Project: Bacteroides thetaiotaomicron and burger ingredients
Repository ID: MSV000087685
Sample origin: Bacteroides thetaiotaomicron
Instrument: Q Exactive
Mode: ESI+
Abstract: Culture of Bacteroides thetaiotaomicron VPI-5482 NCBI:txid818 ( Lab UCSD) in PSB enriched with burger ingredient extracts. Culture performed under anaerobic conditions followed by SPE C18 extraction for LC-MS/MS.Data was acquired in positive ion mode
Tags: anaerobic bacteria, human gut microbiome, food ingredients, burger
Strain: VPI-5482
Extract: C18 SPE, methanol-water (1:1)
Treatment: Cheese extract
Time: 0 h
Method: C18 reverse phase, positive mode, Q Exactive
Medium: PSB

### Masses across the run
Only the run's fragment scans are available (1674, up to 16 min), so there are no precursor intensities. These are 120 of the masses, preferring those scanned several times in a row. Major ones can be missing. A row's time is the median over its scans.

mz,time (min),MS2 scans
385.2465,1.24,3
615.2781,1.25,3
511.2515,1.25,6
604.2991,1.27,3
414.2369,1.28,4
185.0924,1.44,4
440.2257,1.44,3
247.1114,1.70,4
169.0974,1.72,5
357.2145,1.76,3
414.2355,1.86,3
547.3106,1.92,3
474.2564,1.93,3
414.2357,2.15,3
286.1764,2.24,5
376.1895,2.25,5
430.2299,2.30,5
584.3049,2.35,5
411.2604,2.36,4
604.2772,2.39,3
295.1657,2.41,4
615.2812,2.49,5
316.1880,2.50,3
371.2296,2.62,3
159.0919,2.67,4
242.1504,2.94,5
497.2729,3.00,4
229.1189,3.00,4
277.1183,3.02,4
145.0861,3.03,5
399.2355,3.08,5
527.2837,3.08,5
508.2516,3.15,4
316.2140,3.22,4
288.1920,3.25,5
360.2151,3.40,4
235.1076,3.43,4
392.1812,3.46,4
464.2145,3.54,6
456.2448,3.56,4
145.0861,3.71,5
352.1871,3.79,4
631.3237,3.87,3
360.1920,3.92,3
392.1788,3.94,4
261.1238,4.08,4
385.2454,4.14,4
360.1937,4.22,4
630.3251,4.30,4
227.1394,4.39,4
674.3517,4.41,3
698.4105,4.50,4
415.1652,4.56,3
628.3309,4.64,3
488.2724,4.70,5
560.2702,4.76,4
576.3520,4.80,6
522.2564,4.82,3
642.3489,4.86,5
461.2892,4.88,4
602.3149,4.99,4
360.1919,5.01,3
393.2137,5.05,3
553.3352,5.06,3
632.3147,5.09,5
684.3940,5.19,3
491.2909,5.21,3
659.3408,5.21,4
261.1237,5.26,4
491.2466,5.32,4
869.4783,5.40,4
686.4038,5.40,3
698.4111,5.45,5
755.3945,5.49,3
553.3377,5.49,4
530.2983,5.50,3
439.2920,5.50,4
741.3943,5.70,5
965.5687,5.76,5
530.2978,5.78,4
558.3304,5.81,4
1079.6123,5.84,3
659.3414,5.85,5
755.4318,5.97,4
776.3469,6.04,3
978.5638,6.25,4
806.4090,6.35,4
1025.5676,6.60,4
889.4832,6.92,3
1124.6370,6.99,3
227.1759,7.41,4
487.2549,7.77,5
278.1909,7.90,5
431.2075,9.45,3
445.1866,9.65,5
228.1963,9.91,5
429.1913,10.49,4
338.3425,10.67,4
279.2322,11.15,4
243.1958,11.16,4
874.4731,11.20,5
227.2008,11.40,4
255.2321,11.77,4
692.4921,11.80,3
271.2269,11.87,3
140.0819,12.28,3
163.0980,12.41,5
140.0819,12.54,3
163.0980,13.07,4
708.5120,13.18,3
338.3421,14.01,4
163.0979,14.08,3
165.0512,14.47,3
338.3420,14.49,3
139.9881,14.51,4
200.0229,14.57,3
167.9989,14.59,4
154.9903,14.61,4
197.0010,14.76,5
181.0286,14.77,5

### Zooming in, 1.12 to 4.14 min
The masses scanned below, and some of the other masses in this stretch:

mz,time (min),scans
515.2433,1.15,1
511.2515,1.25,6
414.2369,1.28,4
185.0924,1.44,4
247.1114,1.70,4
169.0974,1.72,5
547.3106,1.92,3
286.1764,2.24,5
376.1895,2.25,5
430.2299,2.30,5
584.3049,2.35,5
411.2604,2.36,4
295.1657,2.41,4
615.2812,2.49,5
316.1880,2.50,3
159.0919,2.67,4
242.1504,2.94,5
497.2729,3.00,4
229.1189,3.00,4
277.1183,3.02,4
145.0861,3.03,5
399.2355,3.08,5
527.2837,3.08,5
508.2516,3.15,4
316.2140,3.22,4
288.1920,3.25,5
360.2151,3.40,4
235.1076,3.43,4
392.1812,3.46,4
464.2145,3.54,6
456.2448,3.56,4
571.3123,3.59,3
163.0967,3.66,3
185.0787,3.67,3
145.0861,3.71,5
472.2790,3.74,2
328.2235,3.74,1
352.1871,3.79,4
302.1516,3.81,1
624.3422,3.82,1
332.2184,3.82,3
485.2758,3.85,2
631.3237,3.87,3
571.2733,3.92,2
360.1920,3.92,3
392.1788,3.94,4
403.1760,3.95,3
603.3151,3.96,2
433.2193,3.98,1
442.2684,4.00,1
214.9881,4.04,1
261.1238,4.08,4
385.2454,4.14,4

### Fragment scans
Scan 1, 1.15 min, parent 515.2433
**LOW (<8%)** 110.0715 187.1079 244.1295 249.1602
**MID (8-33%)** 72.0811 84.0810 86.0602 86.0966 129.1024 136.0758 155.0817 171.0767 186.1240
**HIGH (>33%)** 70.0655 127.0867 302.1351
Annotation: Low-mass fragments fit 171.0767 C7H11N2O3+, 155.0817 C7H11N2O2+, 136.0758 C8H10NO+, 129.1024 C6H13N2O+, 127.0867 C6H11N2O+, 86.0966 C5H12N+, 86.0602 C4H8NO+, 84.0810 C5H10N+, 72.0811 C4H10N+, 70.0655 C4H8N+. Commonly read as 136.0758 (tyrosine immonium), 86.0966 (leucine or isoleucine immonium), 70.0655 (proline immonium), though other structures fit.

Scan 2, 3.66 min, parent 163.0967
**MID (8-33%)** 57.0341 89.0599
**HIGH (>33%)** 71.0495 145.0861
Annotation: [M+H]+ of C7H14O4, probably 1-butyrylglycerol, CCCC(=O)OCC(O)CO. Likely class: Glycerolipids.
Peak formulas, by exact mass: 57.0341: C3H5O+ loss of C4H10O3; 71.0495: C4H7O+ (*C(=O)CCC); 89.0599: C4H9O2+ (*OC(=O)CCC); 145.0861: C7H13O3+ loss of H2O
Candidates for C7H14O4 [M+H]+, with the chance of each: 77% 1-butyrylglycerol, CCCC(=O)OCC(O)CO; 23% other

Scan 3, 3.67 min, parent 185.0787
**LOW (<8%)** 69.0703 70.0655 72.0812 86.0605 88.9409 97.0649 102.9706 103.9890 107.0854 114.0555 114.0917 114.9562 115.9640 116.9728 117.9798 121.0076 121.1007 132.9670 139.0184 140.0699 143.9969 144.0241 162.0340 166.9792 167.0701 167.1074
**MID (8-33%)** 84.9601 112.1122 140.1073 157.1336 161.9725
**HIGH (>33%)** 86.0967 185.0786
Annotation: Appears at about the same time as scan 2, and the two masses fit one molecule, C7H14O4, as [M+H]+ there and [M+Na]+ here. Going by this scan only: Low-mass fragments fit 114.0555 C5H8NO2+, 69.0703 C5H9+.

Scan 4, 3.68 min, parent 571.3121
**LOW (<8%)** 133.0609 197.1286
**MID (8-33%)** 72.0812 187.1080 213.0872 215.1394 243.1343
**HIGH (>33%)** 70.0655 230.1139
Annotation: Low-mass fragments fit 72.0812 C4H10N+, 70.0655 C4H8N+. Commonly read as 70.0655 (proline immonium), though other structures fit.

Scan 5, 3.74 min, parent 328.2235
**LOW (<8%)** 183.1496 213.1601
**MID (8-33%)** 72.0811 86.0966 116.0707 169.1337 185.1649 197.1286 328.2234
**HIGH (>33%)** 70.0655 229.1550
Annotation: [M+H]+ of C16H29N3O4; a weak lead is Diprotin B, CC(C)CC(NC(=O)C1CCCN1C(=O)C(N)C(C)C)C(=O)O or something close to it. Likely class: Carboxylic acids and derivatives.
Peak formulas, by exact mass: 70.0655: C4H8N+; 72.0811: C4H10N+; 86.0966: C5H12N+; 116.0707: C5H10NO2+; 169.1337: C9H17N2O+ loss of C7H13NO3; 183.1496: C10H19N2O+ loss of C6H11NO3; 185.1649: C10H21N2O+ loss of C6H9NO3; 197.1286: C10H17N2O2+ loss of C6H13NO2; 213.1601: C11H21N2O2+ loss of C5H9NO2; 229.1550: C11H21N2O3+ loss of C5H9NO; 328.2234: precursor
Candidates for C16H29N3O4 [M+H]+, with the chance of each: 30% Diprotin B, CC(C)CC(NC(=O)C1CCCN1C(=O)C(N)C(C)C)C(=O)O; 11% CCC(C)C(NC(=O)C1CCCN1C(=O)C(N)C(C)C)C(=O)O; 59% other

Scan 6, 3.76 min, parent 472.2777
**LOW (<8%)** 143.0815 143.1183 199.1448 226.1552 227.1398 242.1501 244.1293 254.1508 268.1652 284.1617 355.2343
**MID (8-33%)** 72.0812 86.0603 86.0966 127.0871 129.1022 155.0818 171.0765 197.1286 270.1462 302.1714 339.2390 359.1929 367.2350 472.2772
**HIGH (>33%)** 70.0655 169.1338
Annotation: Likely formula C21H37N5O7 ([M+H]+, ion C21H38N5O7+). Likely class: Polypeptides. A better scan would help confirm this.
Peak formulas, by exact mass: 70.0655: C4H8N+; 72.0812: C4H10N+; 86.0603: C4H8NO+; 86.0966: C5H12N+; 127.0871: C6H11N2O+; 129.1022: C6H13N2O+; 143.0815: C6H11N2O2+; 143.1183: C7H15N2O+; 155.0818: C7H11N2O2+; 169.1338: C9H17N2O+; 171.0765: C7H11N2O3+; 197.1286: C10H17N2O2+; 199.1448: C10H19N2O2+; 226.1552: C11H20N3O2+; 227.1398: C11H19N2O3+; 242.1501: C11H20N3O3+; 244.1293: C10H18N3O4+; 254.1508: C12H20N3O3+; 268.1652: C13H22N3O3+; 284.1617: C13H22N3O4+ loss of C8H16N2O3; 302.1714: C13H24N3O5+ loss of C8H14N2O2; 355.2343: C17H31N4O4+ loss of C4H7NO3; 359.1929: C15H27N4O6+ loss of C6H11NO; 367.2350: C18H31N4O4+ loss of C3H7NO3; 472.2772: precursor

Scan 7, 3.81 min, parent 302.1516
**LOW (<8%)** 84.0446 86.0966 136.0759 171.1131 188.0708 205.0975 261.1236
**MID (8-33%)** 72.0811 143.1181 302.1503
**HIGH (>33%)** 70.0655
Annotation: Tentative composition C16H20N3O3+.
Peak formulas, by exact mass: 70.0655: C4H8N+; 72.0811: C4H10N+; 84.0446: C4H6NO+; 86.0966: C5H12N+; 136.0759: C8H10NO+ loss of C8H10N2O2; 143.1181: C7H15N2O+ loss of C9H5NO2; 171.1131: C8H15N2O2+ loss of C8H5NO; 188.0708: C11H10NO2+ loss of C5H10N2O; 205.0975: C11H13N2O2+ loss of C5H7NO; 261.1236: C14H17N2O3+ loss of C2H3N; 302.1503: precursor

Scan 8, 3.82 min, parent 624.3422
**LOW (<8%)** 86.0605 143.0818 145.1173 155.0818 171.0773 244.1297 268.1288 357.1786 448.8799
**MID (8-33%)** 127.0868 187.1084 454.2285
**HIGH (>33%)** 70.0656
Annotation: Low-mass fragments fit 155.0818 C7H11N2O2+, 127.0868 C6H11N2O+, 86.0605 C4H8NO+, 70.0656 C4H8N+. Commonly read as 70.0656 (proline immonium), though other structures fit.

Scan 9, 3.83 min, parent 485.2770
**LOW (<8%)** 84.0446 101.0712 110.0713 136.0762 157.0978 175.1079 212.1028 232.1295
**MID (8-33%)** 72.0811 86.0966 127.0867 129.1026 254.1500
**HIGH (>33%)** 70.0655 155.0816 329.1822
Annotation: Candidate ion formulas, none certain: C26H37N4O5+, score 0.18. Low-mass fragments fit 157.0978 C7H13N2O2+, 155.0816 C7H11N2O2+, 129.1026 C6H13N2O+, 127.0867 C6H11N2O+, 110.0713 C5H8N3+, 86.0966 C5H12N+, 84.0446 C4H6NO+, 72.0811 C4H10N+, 70.0655 C4H8N+. Commonly read as 70.0655 (proline immonium), though other structures fit.

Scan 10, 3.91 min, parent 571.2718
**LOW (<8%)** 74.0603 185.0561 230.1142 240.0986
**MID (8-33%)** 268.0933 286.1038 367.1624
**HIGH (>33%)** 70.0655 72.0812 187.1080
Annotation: Tentative composition C24H39N6O10+.
Peak formulas, by exact mass: 70.0655: C4H8N+; 72.0812: C4H10N+; 74.0603: C3H8NO+; 185.0561: C7H9N2O4+; 187.1080: C8H15N2O3+; 230.1142: C9H16N3O4+; 240.0986: C10H14N3O4+; 268.0933: C11H14N3O5+; 286.1038: C11H16N3O6+; 367.1624: C16H23N4O6+

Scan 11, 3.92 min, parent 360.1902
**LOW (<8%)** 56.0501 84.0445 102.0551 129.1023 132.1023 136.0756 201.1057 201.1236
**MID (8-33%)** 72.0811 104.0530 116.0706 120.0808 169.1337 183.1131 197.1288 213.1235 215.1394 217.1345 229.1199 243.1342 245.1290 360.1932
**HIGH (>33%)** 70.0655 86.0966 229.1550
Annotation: Low-mass fragments fit 169.1337 C9H17N2O+, 129.1023 C6H13N2O+, 120.0808 C8H10N+, 116.0706 C5H10NO2+, 102.0551 C4H8NO2+, 86.0966 C5H12N+, 84.0445 C4H6NO+, 72.0811 C4H10N+, 70.0655 C4H8N+, 56.0501 C3H6N+. Commonly read as 120.0808 (phenylalanine immonium), 86.0966 (leucine or isoleucine immonium), 70.0655 (proline immonium), though other structures fit.

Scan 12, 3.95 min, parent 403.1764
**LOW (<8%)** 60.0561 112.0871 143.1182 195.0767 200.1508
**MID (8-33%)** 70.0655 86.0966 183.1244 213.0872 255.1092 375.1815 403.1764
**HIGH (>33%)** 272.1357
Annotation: Tentative composition C15H27N6O5S+.
Peak formulas, by exact mass: 70.0655: C4H8N+; 86.0966: C5H12N+; 112.0871: C5H10N3+; 143.1182: C7H15N2O+; 183.1244: C8H15N4O+; 195.0767: C9H11N2O3+; 200.1508: C8H18N5O+; 213.0872: C9H13N2O4+ loss of C6H14N4OS; 255.1092: C10H15N4O4+ loss of C5H12N2OS; 272.1357: C10H18N5O4+ loss of C5H9NOS; 375.1815: C14H27N6O4S+ loss of CO; 403.1764: precursor
Candidates for C15H28N6O6S [M+H-H2O]+, with the chance of each: 47% Arg-Asp-Met, CSCCC(NC(=O)C(CC(=O)O)NC(=O)C(N)CCCN=C(N)N)C(=O)O; 53% other

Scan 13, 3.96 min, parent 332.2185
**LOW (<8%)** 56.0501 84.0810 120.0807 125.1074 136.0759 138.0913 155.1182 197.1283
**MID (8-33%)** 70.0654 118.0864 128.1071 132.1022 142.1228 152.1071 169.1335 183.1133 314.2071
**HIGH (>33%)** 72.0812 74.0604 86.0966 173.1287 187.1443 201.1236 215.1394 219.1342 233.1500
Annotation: Likely formula C15H29N3O5 ([M+H]+, ion C15H30N3O5+). Likely class: Polypeptides.
Peak formulas, by exact mass: 56.0501: C3H6N+; 70.0654: C4H8N+; 72.0812: C4H10N+; 74.0604: C3H8NO+; 84.0810: C5H10N+; 86.0966: C5H12N+; 118.0864: C5H12NO2+; 120.0807: C8H10N+; 125.1074: C7H13N2+; 128.1071: C7H14NO+; 132.1022: C6H14NO2+; 136.0759: C8H10NO+; 138.0913: C8H12NO+ loss of C7H18N2O4; 142.1228: C8H16NO+ loss of C7H14N2O4; 152.1071: C9H14NO+ loss of C6H16N2O4; 155.1182: C8H15N2O+ loss of C7H15NO4; 169.1335: C9H17N2O+ loss of C6H13NO4; 173.1287: C8H17N2O2+ loss of C7H13NO3; 183.1133: C9H15N2O2+ loss of C6H15NO3; 187.1443: C9H19N2O2+ loss of C6H11NO3; 197.1283: C10H17N2O2+ loss of C5H13NO3; 201.1236: C9H17N2O3+ loss of C6H13NO2; 215.1394: C10H19N2O3+ loss of C5H11NO2; 219.1342: C9H19N2O4+ loss of C6H11NO; 233.1500: C10H21N2O4+ loss of C5H9NO; 314.2071: C15H28N3O4+ loss of H2O
Candidates for C15H29N3O5 [M+H]+, with the chance of each: 7% Leu-Thr-Val, CC(C)CC(N)C(=O)NC(C(=O)NC(C(=O)O)C(C)C)C(C)O; 7% Val-Thr-Leu, CC(C)CC(NC(=O)C(NC(=O)C(N)C(C)C)C(C)O)C(=O)O; 86% other

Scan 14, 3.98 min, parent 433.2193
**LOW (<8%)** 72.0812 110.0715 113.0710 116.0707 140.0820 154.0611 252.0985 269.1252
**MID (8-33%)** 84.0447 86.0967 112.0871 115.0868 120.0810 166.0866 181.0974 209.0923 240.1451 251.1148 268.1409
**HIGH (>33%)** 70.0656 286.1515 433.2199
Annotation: Likely formula C20H28N6O5 ([M+H]+, ion C20H29N6O5+).
Peak formulas, by exact mass: 70.0656: C4H8N+; 72.0812: C4H10N+; 84.0447: C4H6NO+; 86.0967: C5H12N+; 110.0715: C5H8N3+; 112.0871: C5H10N3+; 113.0710: C5H9N2O+; 115.0868: C5H11N2O+; 116.0707: C5H10NO2+; 120.0810: C8H10N+; 140.0820: C6H10N3O+; 154.0611: C6H8N3O2+; 166.0866: C9H12NO2+; 181.0974: C9H13N2O2+; 209.0923: C10H13N2O3+; 240.1451: C10H18N5O2+ loss of C10H11NO3; 251.1148: C11H15N4O3+ loss of C9H14N2O2; 252.0985: C11H14N3O4+ loss of C9H15N3O; 268.1409: C11H18N5O3+ loss of C9H11NO2; 269.1252: C11H17N4O4+ loss of C9H12N2O; 286.1515: C11H20N5O4+ loss of C9H9NO; 433.2199: precursor
Candidates, with the chance of each: 16% N=C(N)NCCCC(NC(=O)C1CCC(=O)N1)C(=O)NC(Cc1ccccc1)C(=O)O as [M+H]+ (in silico); 5% Glu-Arg-Phe, NC(N)=NCCCC(NC(=O)C(N)CCC(=O)O)C(=O)NC(Cc1ccccc1)C(=O)O as [M+H-H2O]+; 79% other

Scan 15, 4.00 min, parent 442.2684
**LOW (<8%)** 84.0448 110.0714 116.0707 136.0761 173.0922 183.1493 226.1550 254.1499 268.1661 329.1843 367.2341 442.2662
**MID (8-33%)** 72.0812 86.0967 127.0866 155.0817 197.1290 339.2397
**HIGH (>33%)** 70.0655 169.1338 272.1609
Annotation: [M+H]+ of C20H35N5O6; a weak lead is CCC(C)C(N)C(=O)N1CCCC1C(=O)NCC(=O)NC(C(=O)NCC(=O)O)C(C)C or something close to it. Likely class: Polypeptides.
Peak formulas, by exact mass: 70.0655: C4H8N+; 72.0812: C4H10N+; 84.0448: C4H6NO+; 86.0967: C5H12N+; 110.0714: C5H8N3+; 116.0707: C5H10NO2+; 127.0866: C6H11N2O+; 136.0761: C8H10NO+; 155.0817: C7H11N2O2+; 169.1338: C9H17N2O+; 173.0922: C7H13N2O3+; 183.1493: C10H19N2O+; 197.1290: C10H17N2O2+; 226.1550: C11H20N3O2+; 254.1499: C12H20N3O3+ loss of C8H16N2O3; 268.1661: C13H22N3O3+ loss of C7H14N2O3; 272.1609: C12H22N3O4+ loss of C8H14N2O2; 339.2397: C17H31N4O3+ loss of C3H5NO3; 367.2341: C18H31N4O4+ loss of C2H5NO2; 442.2662: precursor

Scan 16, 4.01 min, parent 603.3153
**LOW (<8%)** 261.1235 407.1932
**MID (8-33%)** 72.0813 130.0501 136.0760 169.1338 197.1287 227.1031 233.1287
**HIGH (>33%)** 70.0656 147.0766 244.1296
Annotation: [M+H]+ of C29H42N6O8; probably CC(C)C(N)C(=O)N1CCCC1C(=O)NC(Cc1ccc(O)cc1)C(=O)N1CCCC1C(=O)NC(CCC(N)=O)C(=O)O or a near isomer. Likely class: Polypeptides.
Peak formulas, by exact mass: 70.0656: C4H8N+; 72.0813: C4H10N+; 130.0501: C5H8NO3+; 136.0760: C8H10NO+; 147.0766: C5H11N2O3+; 169.1338: C9H17N2O+; 197.1287: C10H17N2O2+; 227.1031: C10H15N2O4+; 233.1287: C13H17N2O2+; 244.1296: C10H18N3O4+; 261.1235: C14H17N2O3+; 407.1932: C19H27N4O6+ loss of C10H16N2O2

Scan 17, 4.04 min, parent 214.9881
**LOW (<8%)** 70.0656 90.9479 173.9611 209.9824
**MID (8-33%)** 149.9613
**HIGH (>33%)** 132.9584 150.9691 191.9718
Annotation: Likely inorganic or metal-containing ion.

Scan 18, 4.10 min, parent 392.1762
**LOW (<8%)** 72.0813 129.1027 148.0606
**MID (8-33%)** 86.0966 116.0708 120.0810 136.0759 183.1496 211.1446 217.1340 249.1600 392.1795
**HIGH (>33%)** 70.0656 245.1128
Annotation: Low-mass fragments fit 136.0759 C8H10NO+, 120.0810 C8H10N+, 116.0708 C5H10NO2+, 86.0966 C5H12N+, 70.0656 C4H8N+. Commonly read as 136.0759 (tyrosine immonium), 120.0810 (phenylalanine immonium), 86.0966 (leucine or isoleucine immonium), though other structures fit.

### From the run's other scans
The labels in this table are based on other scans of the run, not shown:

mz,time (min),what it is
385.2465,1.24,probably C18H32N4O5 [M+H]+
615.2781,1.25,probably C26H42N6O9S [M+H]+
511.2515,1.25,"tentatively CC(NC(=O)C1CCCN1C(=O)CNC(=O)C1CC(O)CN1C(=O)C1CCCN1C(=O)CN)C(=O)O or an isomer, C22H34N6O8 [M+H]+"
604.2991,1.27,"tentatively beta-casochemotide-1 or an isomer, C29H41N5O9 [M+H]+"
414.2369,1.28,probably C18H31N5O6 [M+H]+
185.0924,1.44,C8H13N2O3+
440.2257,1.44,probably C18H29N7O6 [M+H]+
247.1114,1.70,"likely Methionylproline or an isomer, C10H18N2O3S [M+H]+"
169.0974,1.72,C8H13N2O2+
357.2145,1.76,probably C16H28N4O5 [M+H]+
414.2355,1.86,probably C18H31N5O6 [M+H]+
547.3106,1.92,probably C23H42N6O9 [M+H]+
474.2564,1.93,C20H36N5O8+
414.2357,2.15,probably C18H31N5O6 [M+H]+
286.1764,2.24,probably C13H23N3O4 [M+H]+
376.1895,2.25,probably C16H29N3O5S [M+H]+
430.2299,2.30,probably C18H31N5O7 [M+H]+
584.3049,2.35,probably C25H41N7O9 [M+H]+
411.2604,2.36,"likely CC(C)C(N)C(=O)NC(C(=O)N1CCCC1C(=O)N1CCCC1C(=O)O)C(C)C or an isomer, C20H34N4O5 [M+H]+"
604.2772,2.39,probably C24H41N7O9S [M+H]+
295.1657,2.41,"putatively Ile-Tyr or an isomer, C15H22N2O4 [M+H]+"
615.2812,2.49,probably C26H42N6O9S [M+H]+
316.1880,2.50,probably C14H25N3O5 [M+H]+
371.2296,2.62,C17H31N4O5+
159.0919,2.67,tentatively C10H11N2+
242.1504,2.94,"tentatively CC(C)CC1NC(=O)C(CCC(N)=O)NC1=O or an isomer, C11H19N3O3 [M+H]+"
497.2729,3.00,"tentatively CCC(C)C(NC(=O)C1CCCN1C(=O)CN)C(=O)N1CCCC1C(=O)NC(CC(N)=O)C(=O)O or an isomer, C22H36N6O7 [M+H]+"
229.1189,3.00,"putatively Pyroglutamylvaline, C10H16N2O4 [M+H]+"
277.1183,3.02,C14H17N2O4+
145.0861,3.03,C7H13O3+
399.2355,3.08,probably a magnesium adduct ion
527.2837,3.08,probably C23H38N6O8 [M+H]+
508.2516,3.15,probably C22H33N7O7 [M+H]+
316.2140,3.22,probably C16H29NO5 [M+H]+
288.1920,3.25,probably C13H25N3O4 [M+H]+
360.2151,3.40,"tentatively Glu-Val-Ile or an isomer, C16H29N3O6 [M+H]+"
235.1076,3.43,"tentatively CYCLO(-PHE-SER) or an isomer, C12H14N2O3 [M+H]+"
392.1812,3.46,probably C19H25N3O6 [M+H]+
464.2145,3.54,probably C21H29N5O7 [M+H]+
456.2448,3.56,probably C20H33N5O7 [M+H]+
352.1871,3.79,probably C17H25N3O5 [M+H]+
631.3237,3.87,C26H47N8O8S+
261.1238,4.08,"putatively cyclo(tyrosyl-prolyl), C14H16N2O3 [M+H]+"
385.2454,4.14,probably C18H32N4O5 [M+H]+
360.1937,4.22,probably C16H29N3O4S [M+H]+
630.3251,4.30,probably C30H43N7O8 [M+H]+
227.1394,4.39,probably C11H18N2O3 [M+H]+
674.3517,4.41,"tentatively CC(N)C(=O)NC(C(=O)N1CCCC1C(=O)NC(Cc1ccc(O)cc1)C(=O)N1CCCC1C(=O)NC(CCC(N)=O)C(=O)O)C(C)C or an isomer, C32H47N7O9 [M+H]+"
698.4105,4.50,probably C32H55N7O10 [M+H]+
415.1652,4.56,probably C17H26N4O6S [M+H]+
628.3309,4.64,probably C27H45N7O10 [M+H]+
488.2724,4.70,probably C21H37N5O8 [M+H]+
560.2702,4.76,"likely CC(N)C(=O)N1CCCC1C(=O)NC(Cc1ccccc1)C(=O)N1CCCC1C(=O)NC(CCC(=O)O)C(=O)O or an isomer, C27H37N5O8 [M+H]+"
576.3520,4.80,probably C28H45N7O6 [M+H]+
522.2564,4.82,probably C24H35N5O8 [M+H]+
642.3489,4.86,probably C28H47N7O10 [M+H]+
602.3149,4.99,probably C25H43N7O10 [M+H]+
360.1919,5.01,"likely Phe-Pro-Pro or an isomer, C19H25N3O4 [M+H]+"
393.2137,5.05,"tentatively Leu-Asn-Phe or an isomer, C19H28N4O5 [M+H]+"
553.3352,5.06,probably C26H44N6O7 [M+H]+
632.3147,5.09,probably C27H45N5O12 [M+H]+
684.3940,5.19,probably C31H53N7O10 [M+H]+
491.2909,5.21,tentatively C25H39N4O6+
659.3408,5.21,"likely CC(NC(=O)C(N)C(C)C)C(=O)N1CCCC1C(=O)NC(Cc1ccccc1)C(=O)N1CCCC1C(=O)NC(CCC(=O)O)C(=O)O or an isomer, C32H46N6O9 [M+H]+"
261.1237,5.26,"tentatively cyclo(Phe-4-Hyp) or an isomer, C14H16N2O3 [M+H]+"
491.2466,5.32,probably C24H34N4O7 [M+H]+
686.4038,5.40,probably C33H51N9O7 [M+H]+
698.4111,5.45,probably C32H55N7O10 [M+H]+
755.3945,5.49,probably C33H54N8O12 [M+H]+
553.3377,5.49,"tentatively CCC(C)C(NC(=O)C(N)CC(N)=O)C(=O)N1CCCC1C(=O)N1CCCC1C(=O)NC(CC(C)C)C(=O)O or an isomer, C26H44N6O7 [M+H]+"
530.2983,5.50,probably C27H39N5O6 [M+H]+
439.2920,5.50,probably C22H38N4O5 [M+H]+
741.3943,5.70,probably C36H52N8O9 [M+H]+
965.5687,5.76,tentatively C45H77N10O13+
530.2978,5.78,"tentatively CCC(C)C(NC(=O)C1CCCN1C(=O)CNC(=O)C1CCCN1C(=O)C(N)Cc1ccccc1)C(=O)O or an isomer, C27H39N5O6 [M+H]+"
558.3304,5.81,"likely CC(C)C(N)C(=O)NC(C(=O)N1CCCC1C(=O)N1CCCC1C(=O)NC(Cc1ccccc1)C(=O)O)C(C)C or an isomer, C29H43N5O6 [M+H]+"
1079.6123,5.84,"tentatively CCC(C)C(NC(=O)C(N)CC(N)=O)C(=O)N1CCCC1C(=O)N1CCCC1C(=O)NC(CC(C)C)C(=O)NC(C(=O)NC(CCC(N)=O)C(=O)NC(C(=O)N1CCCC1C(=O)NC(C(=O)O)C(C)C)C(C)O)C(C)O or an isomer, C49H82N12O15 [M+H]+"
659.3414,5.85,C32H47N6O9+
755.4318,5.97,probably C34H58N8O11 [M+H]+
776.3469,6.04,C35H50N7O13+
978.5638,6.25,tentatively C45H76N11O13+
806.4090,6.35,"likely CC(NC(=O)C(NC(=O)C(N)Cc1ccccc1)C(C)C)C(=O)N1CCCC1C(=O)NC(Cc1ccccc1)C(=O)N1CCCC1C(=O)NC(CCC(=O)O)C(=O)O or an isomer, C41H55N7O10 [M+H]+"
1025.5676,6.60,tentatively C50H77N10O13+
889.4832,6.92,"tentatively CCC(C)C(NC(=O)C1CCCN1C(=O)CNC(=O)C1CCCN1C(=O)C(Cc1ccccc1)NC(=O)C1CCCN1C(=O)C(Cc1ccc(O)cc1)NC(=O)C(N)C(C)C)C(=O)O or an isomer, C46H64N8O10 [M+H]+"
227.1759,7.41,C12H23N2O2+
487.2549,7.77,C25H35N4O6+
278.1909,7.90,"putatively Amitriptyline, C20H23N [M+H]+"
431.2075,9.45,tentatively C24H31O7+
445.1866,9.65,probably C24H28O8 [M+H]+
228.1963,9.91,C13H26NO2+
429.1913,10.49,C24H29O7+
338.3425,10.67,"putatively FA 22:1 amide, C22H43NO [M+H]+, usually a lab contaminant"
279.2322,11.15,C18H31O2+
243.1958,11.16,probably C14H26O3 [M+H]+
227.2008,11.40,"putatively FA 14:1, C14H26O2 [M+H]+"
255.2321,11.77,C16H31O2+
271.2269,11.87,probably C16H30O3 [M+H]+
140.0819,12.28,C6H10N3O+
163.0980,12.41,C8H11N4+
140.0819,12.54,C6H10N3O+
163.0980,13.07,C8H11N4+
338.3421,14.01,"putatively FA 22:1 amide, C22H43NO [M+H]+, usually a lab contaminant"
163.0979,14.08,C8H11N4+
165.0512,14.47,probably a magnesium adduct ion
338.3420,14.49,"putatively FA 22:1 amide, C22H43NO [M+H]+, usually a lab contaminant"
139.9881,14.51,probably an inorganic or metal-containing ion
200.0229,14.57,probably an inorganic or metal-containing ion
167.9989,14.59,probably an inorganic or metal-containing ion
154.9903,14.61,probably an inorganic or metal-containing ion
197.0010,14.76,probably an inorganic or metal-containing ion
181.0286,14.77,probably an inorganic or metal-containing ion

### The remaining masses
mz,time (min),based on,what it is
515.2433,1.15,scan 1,not assigned
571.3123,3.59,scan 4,not assigned
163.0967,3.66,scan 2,"likely 1-butyrylglycerol, C7H14O4 [M+H]+"
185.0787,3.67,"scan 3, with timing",probably [M+Na]+ of the molecule that gives 163.0967 (likely 1-butyrylglycerol)
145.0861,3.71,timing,probably [M+H-H2O]+ of the molecule that gives 163.0967 (likely 1-butyrylglycerol)
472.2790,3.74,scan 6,probably C21H37N5O7 [M+H]+
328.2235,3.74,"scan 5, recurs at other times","tentatively Diprotin B or an isomer, C16H29N3O4 [M+H]+ (perhaps background, or a peak's tail)"
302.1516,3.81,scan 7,tentatively C16H20N3O3+
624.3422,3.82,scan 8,not assigned
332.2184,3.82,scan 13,probably C15H29N3O5 [M+H]+
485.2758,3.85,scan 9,not assigned
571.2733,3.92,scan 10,tentatively C24H39N6O10+
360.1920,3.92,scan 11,not assigned
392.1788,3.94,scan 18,not assigned
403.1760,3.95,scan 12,tentatively C15H27N6O5S+
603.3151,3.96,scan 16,"likely CC(C)C(N)C(=O)N1CCCC1C(=O)NC(Cc1ccc(O)cc1)C(=O)N1CCCC1C(=O)NC(CCC(N)=O)C(=O)O or an isomer, C29H42N6O8 [M+H]+"
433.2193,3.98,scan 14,probably C20H28N6O5 [M+H]+
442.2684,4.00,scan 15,"tentatively CCC(C)C(N)C(=O)N1CCCC1C(=O)NCC(=O)NC(C(=O)NCC(=O)O)C(C)C or an isomer, C20H35N5O6 [M+H]+"
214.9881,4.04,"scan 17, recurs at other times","probably an inorganic or metal-containing ion (perhaps background, or a peak's tail)"
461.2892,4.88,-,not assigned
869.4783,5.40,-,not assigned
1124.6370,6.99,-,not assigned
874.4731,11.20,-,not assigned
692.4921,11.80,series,"likely an ethoxylated polymer, in a series with steps of C2H4O"
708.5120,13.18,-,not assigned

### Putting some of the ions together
- At 3.66 min, 3 masses probably come from one molecule, likely 1-butyrylglycerol (C7H14O4): 163.0967 [M+H]+, 185.0787 [M+Na]+ and 145.0861 [M+H-H2O]+.